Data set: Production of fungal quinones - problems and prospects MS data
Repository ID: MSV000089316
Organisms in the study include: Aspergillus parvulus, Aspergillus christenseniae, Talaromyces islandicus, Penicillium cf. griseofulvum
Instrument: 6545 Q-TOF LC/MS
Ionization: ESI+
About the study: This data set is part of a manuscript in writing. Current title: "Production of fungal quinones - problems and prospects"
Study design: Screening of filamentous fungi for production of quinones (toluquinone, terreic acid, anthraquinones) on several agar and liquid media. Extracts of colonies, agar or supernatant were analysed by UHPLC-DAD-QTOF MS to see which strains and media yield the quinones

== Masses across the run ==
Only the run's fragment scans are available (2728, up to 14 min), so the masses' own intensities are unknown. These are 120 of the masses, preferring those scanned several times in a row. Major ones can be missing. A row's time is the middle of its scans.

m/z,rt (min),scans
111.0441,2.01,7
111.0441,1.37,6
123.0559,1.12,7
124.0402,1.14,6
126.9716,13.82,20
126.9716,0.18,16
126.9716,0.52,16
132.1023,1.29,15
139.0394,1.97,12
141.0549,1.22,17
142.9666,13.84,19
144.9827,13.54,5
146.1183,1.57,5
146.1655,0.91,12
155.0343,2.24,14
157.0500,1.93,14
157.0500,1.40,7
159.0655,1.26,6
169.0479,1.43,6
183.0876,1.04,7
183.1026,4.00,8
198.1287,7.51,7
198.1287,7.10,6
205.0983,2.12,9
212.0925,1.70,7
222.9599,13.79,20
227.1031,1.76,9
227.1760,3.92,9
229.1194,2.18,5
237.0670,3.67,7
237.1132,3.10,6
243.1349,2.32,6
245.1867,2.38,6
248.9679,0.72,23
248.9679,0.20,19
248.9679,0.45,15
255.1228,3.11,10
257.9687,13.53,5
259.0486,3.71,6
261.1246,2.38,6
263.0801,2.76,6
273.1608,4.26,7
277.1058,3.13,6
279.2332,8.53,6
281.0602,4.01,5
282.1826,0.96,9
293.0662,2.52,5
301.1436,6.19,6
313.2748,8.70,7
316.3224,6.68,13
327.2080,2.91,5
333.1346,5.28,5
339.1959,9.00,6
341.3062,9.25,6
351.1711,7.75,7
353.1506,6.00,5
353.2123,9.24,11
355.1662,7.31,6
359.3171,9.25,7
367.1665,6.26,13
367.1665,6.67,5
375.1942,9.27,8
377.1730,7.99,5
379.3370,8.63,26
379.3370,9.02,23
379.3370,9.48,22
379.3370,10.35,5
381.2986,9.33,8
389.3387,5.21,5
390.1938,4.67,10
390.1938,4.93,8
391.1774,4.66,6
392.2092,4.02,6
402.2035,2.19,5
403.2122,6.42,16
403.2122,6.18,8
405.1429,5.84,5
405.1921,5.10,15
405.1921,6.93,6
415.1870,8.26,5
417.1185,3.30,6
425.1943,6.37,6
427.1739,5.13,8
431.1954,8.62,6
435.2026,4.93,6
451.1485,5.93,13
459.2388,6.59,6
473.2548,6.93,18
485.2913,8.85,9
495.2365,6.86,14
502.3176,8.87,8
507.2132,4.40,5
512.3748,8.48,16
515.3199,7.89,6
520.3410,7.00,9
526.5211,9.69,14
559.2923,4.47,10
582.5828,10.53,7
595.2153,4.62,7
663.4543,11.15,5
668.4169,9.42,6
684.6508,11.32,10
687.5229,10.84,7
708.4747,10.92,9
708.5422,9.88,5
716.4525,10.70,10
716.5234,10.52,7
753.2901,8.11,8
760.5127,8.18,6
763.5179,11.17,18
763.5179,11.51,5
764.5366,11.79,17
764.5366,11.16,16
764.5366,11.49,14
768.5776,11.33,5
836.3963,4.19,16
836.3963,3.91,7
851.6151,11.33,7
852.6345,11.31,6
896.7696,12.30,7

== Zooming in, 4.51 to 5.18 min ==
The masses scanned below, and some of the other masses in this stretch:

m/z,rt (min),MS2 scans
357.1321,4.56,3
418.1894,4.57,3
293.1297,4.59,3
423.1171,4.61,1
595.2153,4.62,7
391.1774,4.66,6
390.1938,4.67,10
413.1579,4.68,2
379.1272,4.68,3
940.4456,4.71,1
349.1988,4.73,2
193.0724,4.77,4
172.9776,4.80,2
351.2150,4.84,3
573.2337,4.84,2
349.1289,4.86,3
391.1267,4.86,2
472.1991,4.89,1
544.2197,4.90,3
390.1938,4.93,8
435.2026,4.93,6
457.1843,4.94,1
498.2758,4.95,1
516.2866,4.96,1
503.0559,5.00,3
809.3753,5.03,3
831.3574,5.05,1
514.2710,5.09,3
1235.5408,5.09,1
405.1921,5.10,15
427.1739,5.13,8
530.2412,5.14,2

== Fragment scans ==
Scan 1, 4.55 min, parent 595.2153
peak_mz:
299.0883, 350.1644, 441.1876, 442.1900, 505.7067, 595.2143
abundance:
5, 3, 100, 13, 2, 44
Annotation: Tentative formulas, best first: C27H35N2O13+ 0.08.

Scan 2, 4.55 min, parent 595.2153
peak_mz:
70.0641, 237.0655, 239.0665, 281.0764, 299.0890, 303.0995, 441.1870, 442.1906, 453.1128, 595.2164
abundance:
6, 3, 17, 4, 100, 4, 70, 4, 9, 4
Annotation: Small ions: 70.0641 C4H8N+. Tentative formulas, best first: C27H35N2O13+ 0.10.

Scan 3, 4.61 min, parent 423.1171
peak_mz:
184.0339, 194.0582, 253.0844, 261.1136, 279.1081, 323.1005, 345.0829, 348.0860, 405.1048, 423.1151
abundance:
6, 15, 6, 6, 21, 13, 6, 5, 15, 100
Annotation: Mass differences fit H2O to 405.1048. Tentative formulas, best first: C20H20N2NaO7+ 0.28; C17H19N4O9+ 0.15.

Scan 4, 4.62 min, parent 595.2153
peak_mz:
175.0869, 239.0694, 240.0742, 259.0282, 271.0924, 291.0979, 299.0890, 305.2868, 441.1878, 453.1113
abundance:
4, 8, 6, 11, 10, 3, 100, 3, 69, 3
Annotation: Tentative formulas, best first: C27H35N2O13+ 0.12.

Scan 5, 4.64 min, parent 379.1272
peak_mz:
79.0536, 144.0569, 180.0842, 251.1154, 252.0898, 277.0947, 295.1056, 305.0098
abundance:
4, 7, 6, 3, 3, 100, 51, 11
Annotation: Tentative formulas, best first: C17H23N4O2S2+ 0.18.

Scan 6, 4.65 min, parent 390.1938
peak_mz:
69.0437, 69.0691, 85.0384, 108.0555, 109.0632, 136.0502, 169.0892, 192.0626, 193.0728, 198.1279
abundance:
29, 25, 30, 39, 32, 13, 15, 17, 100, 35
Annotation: Likely Roquefortine C, C=CC(C)(C)C12CC3C(O)=NC(=Cc4cnc[nH]4)C(=O)N3C1Nc1ccccc12 (C22H23N5O2, [M+H]+). Class: Indoles and derivatives.
Ranked candidates for C22H23N5O2 [M+H]+: Roquefortine C, C=CC(C)(C)C12CC3C(O)=NC(=Cc4cnc[nH]4)C(=O)N3C1Nc1ccccc12 74%; C=CC(C)C12c3ccccc3NC1N1C(=O)C(=Cc3cnc[nH]3)NC(=O)C1C2C 3%; CC(C)=CCn1cc(CC2NC(=O)C(=Cc3cnc[nH]3)NC2=O)c2ccccc21 3%; not listed 20%
Peak assignments: m/z 198.1279 C14H16N+; m/z 192.0626 C8H8N4O2+•; m/z 169.0892 C12H11N+•; m/z 136.0502 C6H6N3O+; m/z 108.0555 C5H6N3+; m/z 85.0384 C3H5N2O+; m/z 69.0691 C5H9+ (piece *C(C)(C)C=C); m/z 69.0437 C3H5N2+

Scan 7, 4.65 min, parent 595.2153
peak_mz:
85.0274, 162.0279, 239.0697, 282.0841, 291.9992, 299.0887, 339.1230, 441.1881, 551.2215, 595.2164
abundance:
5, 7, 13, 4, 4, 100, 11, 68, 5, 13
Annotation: Tentative formulas, best first: C30H36NaO11+ 0.16.

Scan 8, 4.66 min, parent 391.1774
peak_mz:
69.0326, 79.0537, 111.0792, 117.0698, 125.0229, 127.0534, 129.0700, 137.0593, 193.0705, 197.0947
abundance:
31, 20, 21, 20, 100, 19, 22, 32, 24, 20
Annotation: C21H27O7+; most likely C21H26O7 as [M+H]+. No structure assigned. A better scan would help confirm this.
Ranked candidates for C21H26O7 [M+H]+: Cc1c(O)cc(=O)oc1C=CC=CC=CC1OC2OC(C)C(C)(O)C2(C)C1O (in silico) 10%; not listed 90%
Peak assignments: m/z 197.0947 C14H13O+; m/z 193.0705 C7H13O6+; m/z 137.0593 C8H9O2+; m/z 129.0700 C10H9+; m/z 127.0534 C10H7+; m/z 125.0229 C6H5O3+; m/z 117.0698 C9H9+; m/z 111.0792 C7H11O+; m/z 79.0537 C6H7+; m/z 69.0326 C4H5O+

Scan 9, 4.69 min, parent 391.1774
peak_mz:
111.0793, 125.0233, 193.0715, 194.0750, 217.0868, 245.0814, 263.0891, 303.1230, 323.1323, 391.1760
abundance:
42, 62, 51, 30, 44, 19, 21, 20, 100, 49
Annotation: C21H27O7+; most likely C21H26O7 as [M+H]+. No structure assigned.

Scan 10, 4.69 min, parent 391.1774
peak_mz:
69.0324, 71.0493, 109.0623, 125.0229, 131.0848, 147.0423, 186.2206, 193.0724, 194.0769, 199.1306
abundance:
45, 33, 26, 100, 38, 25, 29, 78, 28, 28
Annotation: Best ion formula, uncertain: C21H27O7+.
Peak assignments: m/z 199.1306 C11H19O3+; m/z 147.0423 C9H7O2+; m/z 131.0848 C10H11+; m/z 125.0229 C6H5O3+; m/z 71.0493 C4H7O+; m/z 69.0324 C4H5O+

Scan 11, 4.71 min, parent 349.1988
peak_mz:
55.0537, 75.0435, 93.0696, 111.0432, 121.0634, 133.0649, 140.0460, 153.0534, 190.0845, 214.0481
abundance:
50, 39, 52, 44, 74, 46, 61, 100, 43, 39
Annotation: Small ions: 93.0696 C7H9+, 75.0435 C3H7O2+, 55.0537 C4H7+.

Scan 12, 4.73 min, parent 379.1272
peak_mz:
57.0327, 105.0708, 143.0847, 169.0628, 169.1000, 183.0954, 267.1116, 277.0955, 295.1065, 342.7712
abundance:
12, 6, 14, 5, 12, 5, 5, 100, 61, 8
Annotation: C19H20N2NaO5+; most likely C19H20N2O5 as [M+Na]+. No structure assigned. This ion alone may not settle the call.
Peak assignments: m/z 295.1065 C17H15N2O3+ loss of C2H5NaO2; m/z 267.1116 C16H15N2O2+; m/z 169.1000 C13H13+; m/z 169.0628 C10H10NaO+; m/z 143.0847 C11H11+; m/z 57.0327 C3H5O+

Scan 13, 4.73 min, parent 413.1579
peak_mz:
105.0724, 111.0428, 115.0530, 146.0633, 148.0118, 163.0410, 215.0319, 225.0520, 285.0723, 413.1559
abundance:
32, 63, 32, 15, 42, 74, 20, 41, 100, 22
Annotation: Elutes with scan 8, and together they fit one molecule, C21H26O7, as [M+H]+ there and [M+Na]+ here. Without that clue: Tentative formulas, best first: C19H29N2O4S2+ 0.18.

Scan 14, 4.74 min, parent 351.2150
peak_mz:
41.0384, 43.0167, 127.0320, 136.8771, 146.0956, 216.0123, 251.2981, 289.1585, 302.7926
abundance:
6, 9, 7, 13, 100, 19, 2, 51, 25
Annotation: Small ions: 146.0956 C10H12N+, 43.0167 C2H3O+, 41.0384 C3H5+.

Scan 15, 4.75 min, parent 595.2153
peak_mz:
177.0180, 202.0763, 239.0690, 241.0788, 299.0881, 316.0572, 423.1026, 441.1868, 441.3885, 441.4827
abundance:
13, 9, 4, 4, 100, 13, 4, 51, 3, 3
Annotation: Tentative formulas, best first: C27H35N2O13+ 0.09.

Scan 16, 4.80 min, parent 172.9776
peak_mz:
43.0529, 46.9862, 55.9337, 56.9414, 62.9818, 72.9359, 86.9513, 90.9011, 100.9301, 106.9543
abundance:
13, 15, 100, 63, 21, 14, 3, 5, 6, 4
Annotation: Reads as inorganic or metal-containing ion.

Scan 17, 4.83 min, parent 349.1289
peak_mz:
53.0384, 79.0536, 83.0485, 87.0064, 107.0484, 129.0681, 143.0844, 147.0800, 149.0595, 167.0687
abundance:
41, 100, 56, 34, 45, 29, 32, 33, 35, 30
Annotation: Best ion formula, uncertain: C18H21O7+.
Peak assignments: m/z 167.0687 C9H11O3+; m/z 149.0595 C9H9O2+; m/z 147.0800 C10H11O+; m/z 143.0844 C11H11+; m/z 107.0484 C7H7O+; m/z 87.0064 C3H3O3+; m/z 83.0485 C5H7O+; m/z 79.0536 C6H7+; m/z 53.0384 C4H5+

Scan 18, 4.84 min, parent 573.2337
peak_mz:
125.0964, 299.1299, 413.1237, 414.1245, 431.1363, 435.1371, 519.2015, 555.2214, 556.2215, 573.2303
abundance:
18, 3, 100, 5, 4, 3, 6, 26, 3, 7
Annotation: Likely Cc1c(-c2c(F)cc(C(N)=O)c3[nH]c4c(c23)CCC(C(C)(C)O)C4)cccc1-n1c(=O)c2cccc(F)c2n(C)c1=O (C32H30F2N4O4, [M+H]+).
Ranked candidates for C32H30F2N4O4 [M+H]+: Cc1c(-c2c(F)cc(C(N)=O)c3[nH]c4c(c23)CCC(C(C)(C)O)C4)cccc1-n1c(=O)c2cccc(F)c2n(C)c1=O 83%; not listed 17%
Peak assignments: m/z 573.2303 C32H31F2N4O4+ (precursor); m/z 555.2214 C32H29F2N4O3+ loss of H2O; m/z 413.1237 C23H17N4O4+; m/z 125.0964 C8H13O+

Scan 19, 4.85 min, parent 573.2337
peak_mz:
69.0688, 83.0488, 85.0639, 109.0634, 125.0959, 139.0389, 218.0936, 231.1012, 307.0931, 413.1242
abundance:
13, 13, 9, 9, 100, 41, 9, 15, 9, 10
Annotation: Small ions: 139.0389 C7H7O3+, 69.0688 C5H9+.

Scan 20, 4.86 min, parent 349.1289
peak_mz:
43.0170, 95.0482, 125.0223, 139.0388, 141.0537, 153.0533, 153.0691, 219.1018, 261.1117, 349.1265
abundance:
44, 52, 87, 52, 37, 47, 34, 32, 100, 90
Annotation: Best ion formula, uncertain: C18H21O7+.
Peak assignments: m/z 349.1265 C18H21O7+ (precursor); m/z 261.1117 C15H17O4+ loss of C3H4O3; m/z 219.1018 C13H15O3+; m/z 153.0691 C12H9+; m/z 153.0533 C8H9O3+; m/z 141.0537 C7H9O3+; m/z 139.0388 C7H7O3+; m/z 125.0223 C6H5O3+; m/z 95.0482 C6H7O+; m/z 43.0170 C2H3O+

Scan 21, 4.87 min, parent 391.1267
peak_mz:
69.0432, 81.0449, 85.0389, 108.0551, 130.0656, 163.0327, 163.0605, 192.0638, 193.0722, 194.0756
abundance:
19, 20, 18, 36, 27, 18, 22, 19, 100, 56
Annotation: Best ion formula, uncertain: C20H20N2NaO5+. This ion alone may not settle the call.
Peak assignments: m/z 193.0722 C11H10N2Na+; m/z 163.0605 C6H11O5+; m/z 163.0327 C2H8N2NaO5+; m/z 130.0656 C9H8N+; m/z 85.0389 C3H5N2O+; m/z 81.0449 C4H5N2+

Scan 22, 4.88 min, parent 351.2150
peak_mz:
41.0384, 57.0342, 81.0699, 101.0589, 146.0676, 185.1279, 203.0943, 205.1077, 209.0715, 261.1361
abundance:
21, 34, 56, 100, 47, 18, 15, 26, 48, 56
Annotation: Small ions: 81.0699 C6H9+, 57.0342 C3H5O+, 41.0384 C3H5+. Tentative formulas, best first: C15H31N2O7+ 0.10.

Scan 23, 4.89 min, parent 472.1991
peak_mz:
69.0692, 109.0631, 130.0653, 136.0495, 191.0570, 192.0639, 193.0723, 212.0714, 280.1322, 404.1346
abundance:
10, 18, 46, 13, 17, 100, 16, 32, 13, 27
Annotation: Mass differences fit C5H8 to 404.1346. Small ions: 130.0653 C9H8N+, 69.0692 C5H9+. Often a marker: 130.0653 (indole methylene); isomers are possible.

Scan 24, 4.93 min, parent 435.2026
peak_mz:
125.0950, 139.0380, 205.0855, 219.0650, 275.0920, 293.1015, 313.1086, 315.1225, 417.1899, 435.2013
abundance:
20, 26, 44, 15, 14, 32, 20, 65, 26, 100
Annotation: Tentatively Asteltoxin B, CCC1OC2OC(C3OC3C=CC=Cc3oc(=O)cc(OC)c3C)C(O)C2(C)C1(C)O or a related isomer (C23H30O8, [M+H]+).
Ranked candidates for C23H30O8 [M+H]+: Asteltoxin B, CCC1OC2OC(C3OC3C=CC=Cc3oc(=O)cc(OC)c3C)C(O)C2(C)C1(C)O 19%; CCC1OC2OC3C(O)C(C=CC=Cc4oc(=O)cc(OC)c4C)OC3C2(C)C1(C)O 14%; CCC1OC2(C)C(O)C(C3OC3C=CC=Cc3oc(=O)cc(OC)c3C)OC1(C)C2O (in silico) 3%; not listed 64%
Peak assignments: m/z 435.2013 C23H31O8+ (precursor); m/z 417.1899 C23H29O7+ loss of H2O; m/z 315.1225 C18H19O5+; m/z 293.1015 C15H17O6+; m/z 275.0920 C15H15O5+; m/z 219.0650 C12H11O4+; m/z 205.0855 C12H13O3+; m/z 139.0380 C7H7O3+; m/z 125.0950 C8H13O+

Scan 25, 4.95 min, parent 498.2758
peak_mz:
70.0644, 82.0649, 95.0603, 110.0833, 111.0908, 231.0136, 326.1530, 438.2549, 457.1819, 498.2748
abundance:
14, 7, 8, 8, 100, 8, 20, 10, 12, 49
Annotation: Small ions: 111.0908 C6H11N2+, 95.0603 C5H7N2+, 82.0649 C5H8N+, 70.0644 C4H8N+.

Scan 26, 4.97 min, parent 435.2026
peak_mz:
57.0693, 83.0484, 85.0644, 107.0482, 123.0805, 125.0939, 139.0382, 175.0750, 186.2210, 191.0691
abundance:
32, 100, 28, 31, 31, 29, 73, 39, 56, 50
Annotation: Best ion formula, uncertain: C23H31O8+.
Peak assignments: m/z 191.0691 C11H11O3+; m/z 175.0750 C11H11O2+; m/z 139.0382 C7H7O3+; m/z 123.0805 C8H11O+; m/z 107.0482 C7H7O+; m/z 85.0644 C5H9O+; m/z 83.0484 C5H7O+; m/z 57.0693 C4H9+

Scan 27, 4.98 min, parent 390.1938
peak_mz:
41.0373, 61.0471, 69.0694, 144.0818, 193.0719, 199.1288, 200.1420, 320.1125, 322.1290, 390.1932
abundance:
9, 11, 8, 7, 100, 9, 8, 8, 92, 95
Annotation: Tentative: Roquefortine C (C22H23N5O2, [M+H]+), C=CC(C)(C)C12CC3C(=O)NC(=Cc4cnc[nH]4)C(=O)N3C1Nc1ccccc12, or a close isomer. Class: Organoheterocyclic compounds / Indoles and derivatives.
Peak assignments: m/z 390.1932 C22H24N5O2+ (precursor); m/z 322.1290 C17H16N5O2+ loss of C5H8; m/z 320.1125 C17H14N5O2+ loss of C5H10; m/z 193.0719 C8H9N4O2+

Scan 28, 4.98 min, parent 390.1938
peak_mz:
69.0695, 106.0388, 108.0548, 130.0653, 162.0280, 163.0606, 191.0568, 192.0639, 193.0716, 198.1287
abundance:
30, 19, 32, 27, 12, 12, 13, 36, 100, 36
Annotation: Likely Roquefortine C, C=CC(C)(C)C12CC3C(O)=NC(=Cc4cnc[nH]4)C(=O)N3C1Nc1ccccc12 (C22H23N5O2, [M+H]+). Class: Indoles and derivatives.
Ranked candidates for C22H23N5O2 [M+H]+: Roquefortine C, C=CC(C)(C)C12CC3C(O)=NC(=Cc4cnc[nH]4)C(=O)N3C1Nc1ccccc12 76%; C=CC(C)C12c3ccccc3NC1N1C(=O)C(=Cc3cnc[nH]3)NC(=O)C1C2C 3%; CC(C)=CCn1cc(CC2NC(=O)C(=Cc3cnc[nH]3)NC2=O)c2ccccc21 3%; not listed 18%
Peak assignments: m/z 193.0716 C8H9N4O2+; m/z 192.0639 C8H8N4O2+•; m/z 191.0568 C8H7N4O2+; m/z 163.0606 C7H7N4O+; m/z 162.0280 C7H4N3O2+; m/z 130.0653 C9H8N+; m/z 108.0548 C5H6N3+; m/z 106.0388 C5H4N3+; m/z 69.0695 C5H9+ (piece *C(C)(C)C=C)

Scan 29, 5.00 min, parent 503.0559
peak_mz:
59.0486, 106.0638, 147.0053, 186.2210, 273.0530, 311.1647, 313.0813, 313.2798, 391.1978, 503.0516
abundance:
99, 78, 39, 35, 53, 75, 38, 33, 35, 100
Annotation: Best ion formula, uncertain: C20H20N2NaO8S2+. This ion alone may not settle the call.
Peak assignments: m/z 503.0516 C20H20N2NaO8S2+ (precursor); m/z 147.0053 C6H4NaO3+; m/z 106.0638 C7H8N+; m/z 59.0486 C3H7O+

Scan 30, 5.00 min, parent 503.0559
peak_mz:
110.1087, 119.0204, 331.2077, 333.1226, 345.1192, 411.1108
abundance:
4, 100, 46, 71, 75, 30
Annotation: C20H20N2NaO8S2+; most likely C20H20N2O8S2 as [M+Na]+. No structure assigned. Class: Phenols. This ion alone may not settle the call.
Peak assignments: m/z 345.1192 C19H18N2NaO3+; m/z 119.0204 C4H4N2NaO+

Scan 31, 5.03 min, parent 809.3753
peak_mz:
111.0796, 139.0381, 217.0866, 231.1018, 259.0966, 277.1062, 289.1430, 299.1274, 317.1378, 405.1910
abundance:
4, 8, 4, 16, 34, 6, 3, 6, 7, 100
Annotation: Best ion formula, uncertain: C44H57O14+.
Peak assignments: m/z 405.1910 C22H29O7+; m/z 317.1378 C18H21O5+; m/z 299.1274 C18H19O4+; m/z 277.1062 C15H17O5+; m/z 259.0966 C15H15O4+; m/z 231.1018 C14H15O3+; m/z 217.0866 C13H13O3+; m/z 139.0381 C7H7O3+; m/z 111.0796 C7H11O+

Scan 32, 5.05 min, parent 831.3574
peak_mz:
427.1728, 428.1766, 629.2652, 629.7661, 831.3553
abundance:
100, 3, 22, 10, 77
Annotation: Tentatively Asteltoxin C, COc1cc(=O)oc(C=CC=CC=CC2OC3OC(C)C(C)(O)C3(C)C2O)c1C or a related isomer (C22H28O7, [2M+Na]+). This ion alone may not settle the call.
Peak assignments: m/z 831.3553 C44H56NaO14+ (precursor); m/z 629.2652 C35H42NaO9+

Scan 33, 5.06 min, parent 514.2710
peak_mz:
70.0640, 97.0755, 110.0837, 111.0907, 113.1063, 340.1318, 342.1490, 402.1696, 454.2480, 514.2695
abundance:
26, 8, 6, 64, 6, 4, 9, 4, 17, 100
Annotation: Mass differences fit C2H4O2 to 454.2480. Small ions: 113.1063 C6H13N2+, 111.0907 C6H11N2+, 97.0755 C5H9N2+, 70.0640 C4H8N+. Often a marker: 70.0640 (proline immonium); isomers are possible.

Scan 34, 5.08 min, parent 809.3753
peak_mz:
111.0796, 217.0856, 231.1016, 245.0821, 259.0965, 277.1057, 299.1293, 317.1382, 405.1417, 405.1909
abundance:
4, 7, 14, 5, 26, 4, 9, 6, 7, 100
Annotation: Elutes with scan 32, and the two masses fit one molecule, C22H28O7, as [2M+Na]+ there and [2M+H]+ here. So this ion is probably C44H57O14+.
Peak assignments: m/z 405.1909 C22H29O7+; m/z 317.1382 C18H21O5+; m/z 277.1057 C15H17O5+; m/z 259.0965 C15H15O4+; m/z 231.1016 C14H15O3+; m/z 217.0856 C13H13O3+; m/z 111.0796 C7H11O+

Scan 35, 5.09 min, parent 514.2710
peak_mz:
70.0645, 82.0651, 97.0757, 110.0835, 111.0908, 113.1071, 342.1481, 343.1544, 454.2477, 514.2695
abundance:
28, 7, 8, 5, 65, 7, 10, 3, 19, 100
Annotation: Mass differences fit C2H4O2 to 454.2477. Small ions: 113.1071 C6H13N2+, 111.0908 C6H11N2+, 97.0757 C5H9N2+, 82.0651 C5H8N+, 70.0645 C4H8N+. Often a marker: 70.0645 (proline immonium); isomers are possible.

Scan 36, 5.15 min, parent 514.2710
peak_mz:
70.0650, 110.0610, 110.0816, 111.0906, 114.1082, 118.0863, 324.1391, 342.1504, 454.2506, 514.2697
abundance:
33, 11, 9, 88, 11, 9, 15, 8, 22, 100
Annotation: Small ions: 118.0863 C5H12NO2+, 70.0650 C4H8N+. Often a marker: 70.0650 (proline immonium); isomers are possible.

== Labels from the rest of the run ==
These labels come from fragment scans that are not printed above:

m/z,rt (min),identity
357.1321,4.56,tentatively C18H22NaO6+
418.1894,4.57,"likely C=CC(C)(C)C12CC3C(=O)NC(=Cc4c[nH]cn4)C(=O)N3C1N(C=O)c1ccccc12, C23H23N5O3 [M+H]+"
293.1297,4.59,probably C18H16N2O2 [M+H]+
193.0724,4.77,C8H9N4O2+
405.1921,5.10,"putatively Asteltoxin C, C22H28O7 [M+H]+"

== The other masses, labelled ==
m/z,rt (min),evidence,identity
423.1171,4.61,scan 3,no label
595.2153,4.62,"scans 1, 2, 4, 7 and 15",no label
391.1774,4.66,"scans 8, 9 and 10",probably C21H26O7 [M+H]+
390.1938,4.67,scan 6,"likely Roquefortine C, C22H23N5O2 [M+H]+"
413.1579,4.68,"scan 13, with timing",probably [M+Na]+ of the molecule that gives 391.1774 (C21H26O7)
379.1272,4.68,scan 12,probably C19H20N2O5 [M+Na]+
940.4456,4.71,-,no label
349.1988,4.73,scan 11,no label
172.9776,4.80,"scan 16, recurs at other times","probably an inorganic or metal-containing ion (perhaps background, or a peak's tail)"
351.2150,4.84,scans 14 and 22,no label
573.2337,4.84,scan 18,"likely Cc1c(-c2c(F)cc(C(N)=O)c3[nH]c4c(c23)CCC(C(C)(C)O)C4)cccc1-n1c(=O)c2cccc(F)c2n(C)c1=O, C32H30F2N4O4 [M+H]+"
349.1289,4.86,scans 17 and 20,tentatively C18H21O7+
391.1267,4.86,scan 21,tentatively C20H20N2NaO5+
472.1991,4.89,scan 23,no label
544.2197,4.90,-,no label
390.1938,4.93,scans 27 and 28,"likely Roquefortine C, C22H23N5O2 [M+H]+"
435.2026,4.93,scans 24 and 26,"tentatively Asteltoxin B or an isomer, C23H30O8 [M+H]+"
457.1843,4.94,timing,probably [M+Na]+ of the molecule that gives 435.2026 (tentatively Asteltoxin B or an isomer)
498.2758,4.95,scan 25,no label
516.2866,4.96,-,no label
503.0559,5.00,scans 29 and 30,probably C20H20N2O8S2 [M+Na]+
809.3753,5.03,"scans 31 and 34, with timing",probably [2M+H]+ of the molecule that gives 405.1921 (putatively Asteltoxin C)
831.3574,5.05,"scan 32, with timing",probably [2M+Na]+ of the molecule that gives 405.1921 (putatively Asteltoxin C)
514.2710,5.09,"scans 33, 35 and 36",no label
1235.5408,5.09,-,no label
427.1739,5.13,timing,probably [M+Na]+ of the molecule that gives 405.1921 (putatively Asteltoxin C)
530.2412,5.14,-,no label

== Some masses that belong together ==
- At 4.66 min, 2 masses probably come from one molecule, C21H26O7: 391.1774 [M+H]+ and 413.1579 [M+Na]+.
- At 4.93 min, 2 masses probably come from one molecule, tentatively Asteltoxin B or an isomer (C23H30O8): 435.2026 [M+H]+ and 457.1843 [M+Na]+.
- At 5.10 min, 4 masses probably come from one molecule, putatively Asteltoxin C (C22H28O7): 405.1921 [M+H]+, 427.1739 [M+Na]+, 809.3753 [2M+H]+ and 831.3574 [2M+Na]+.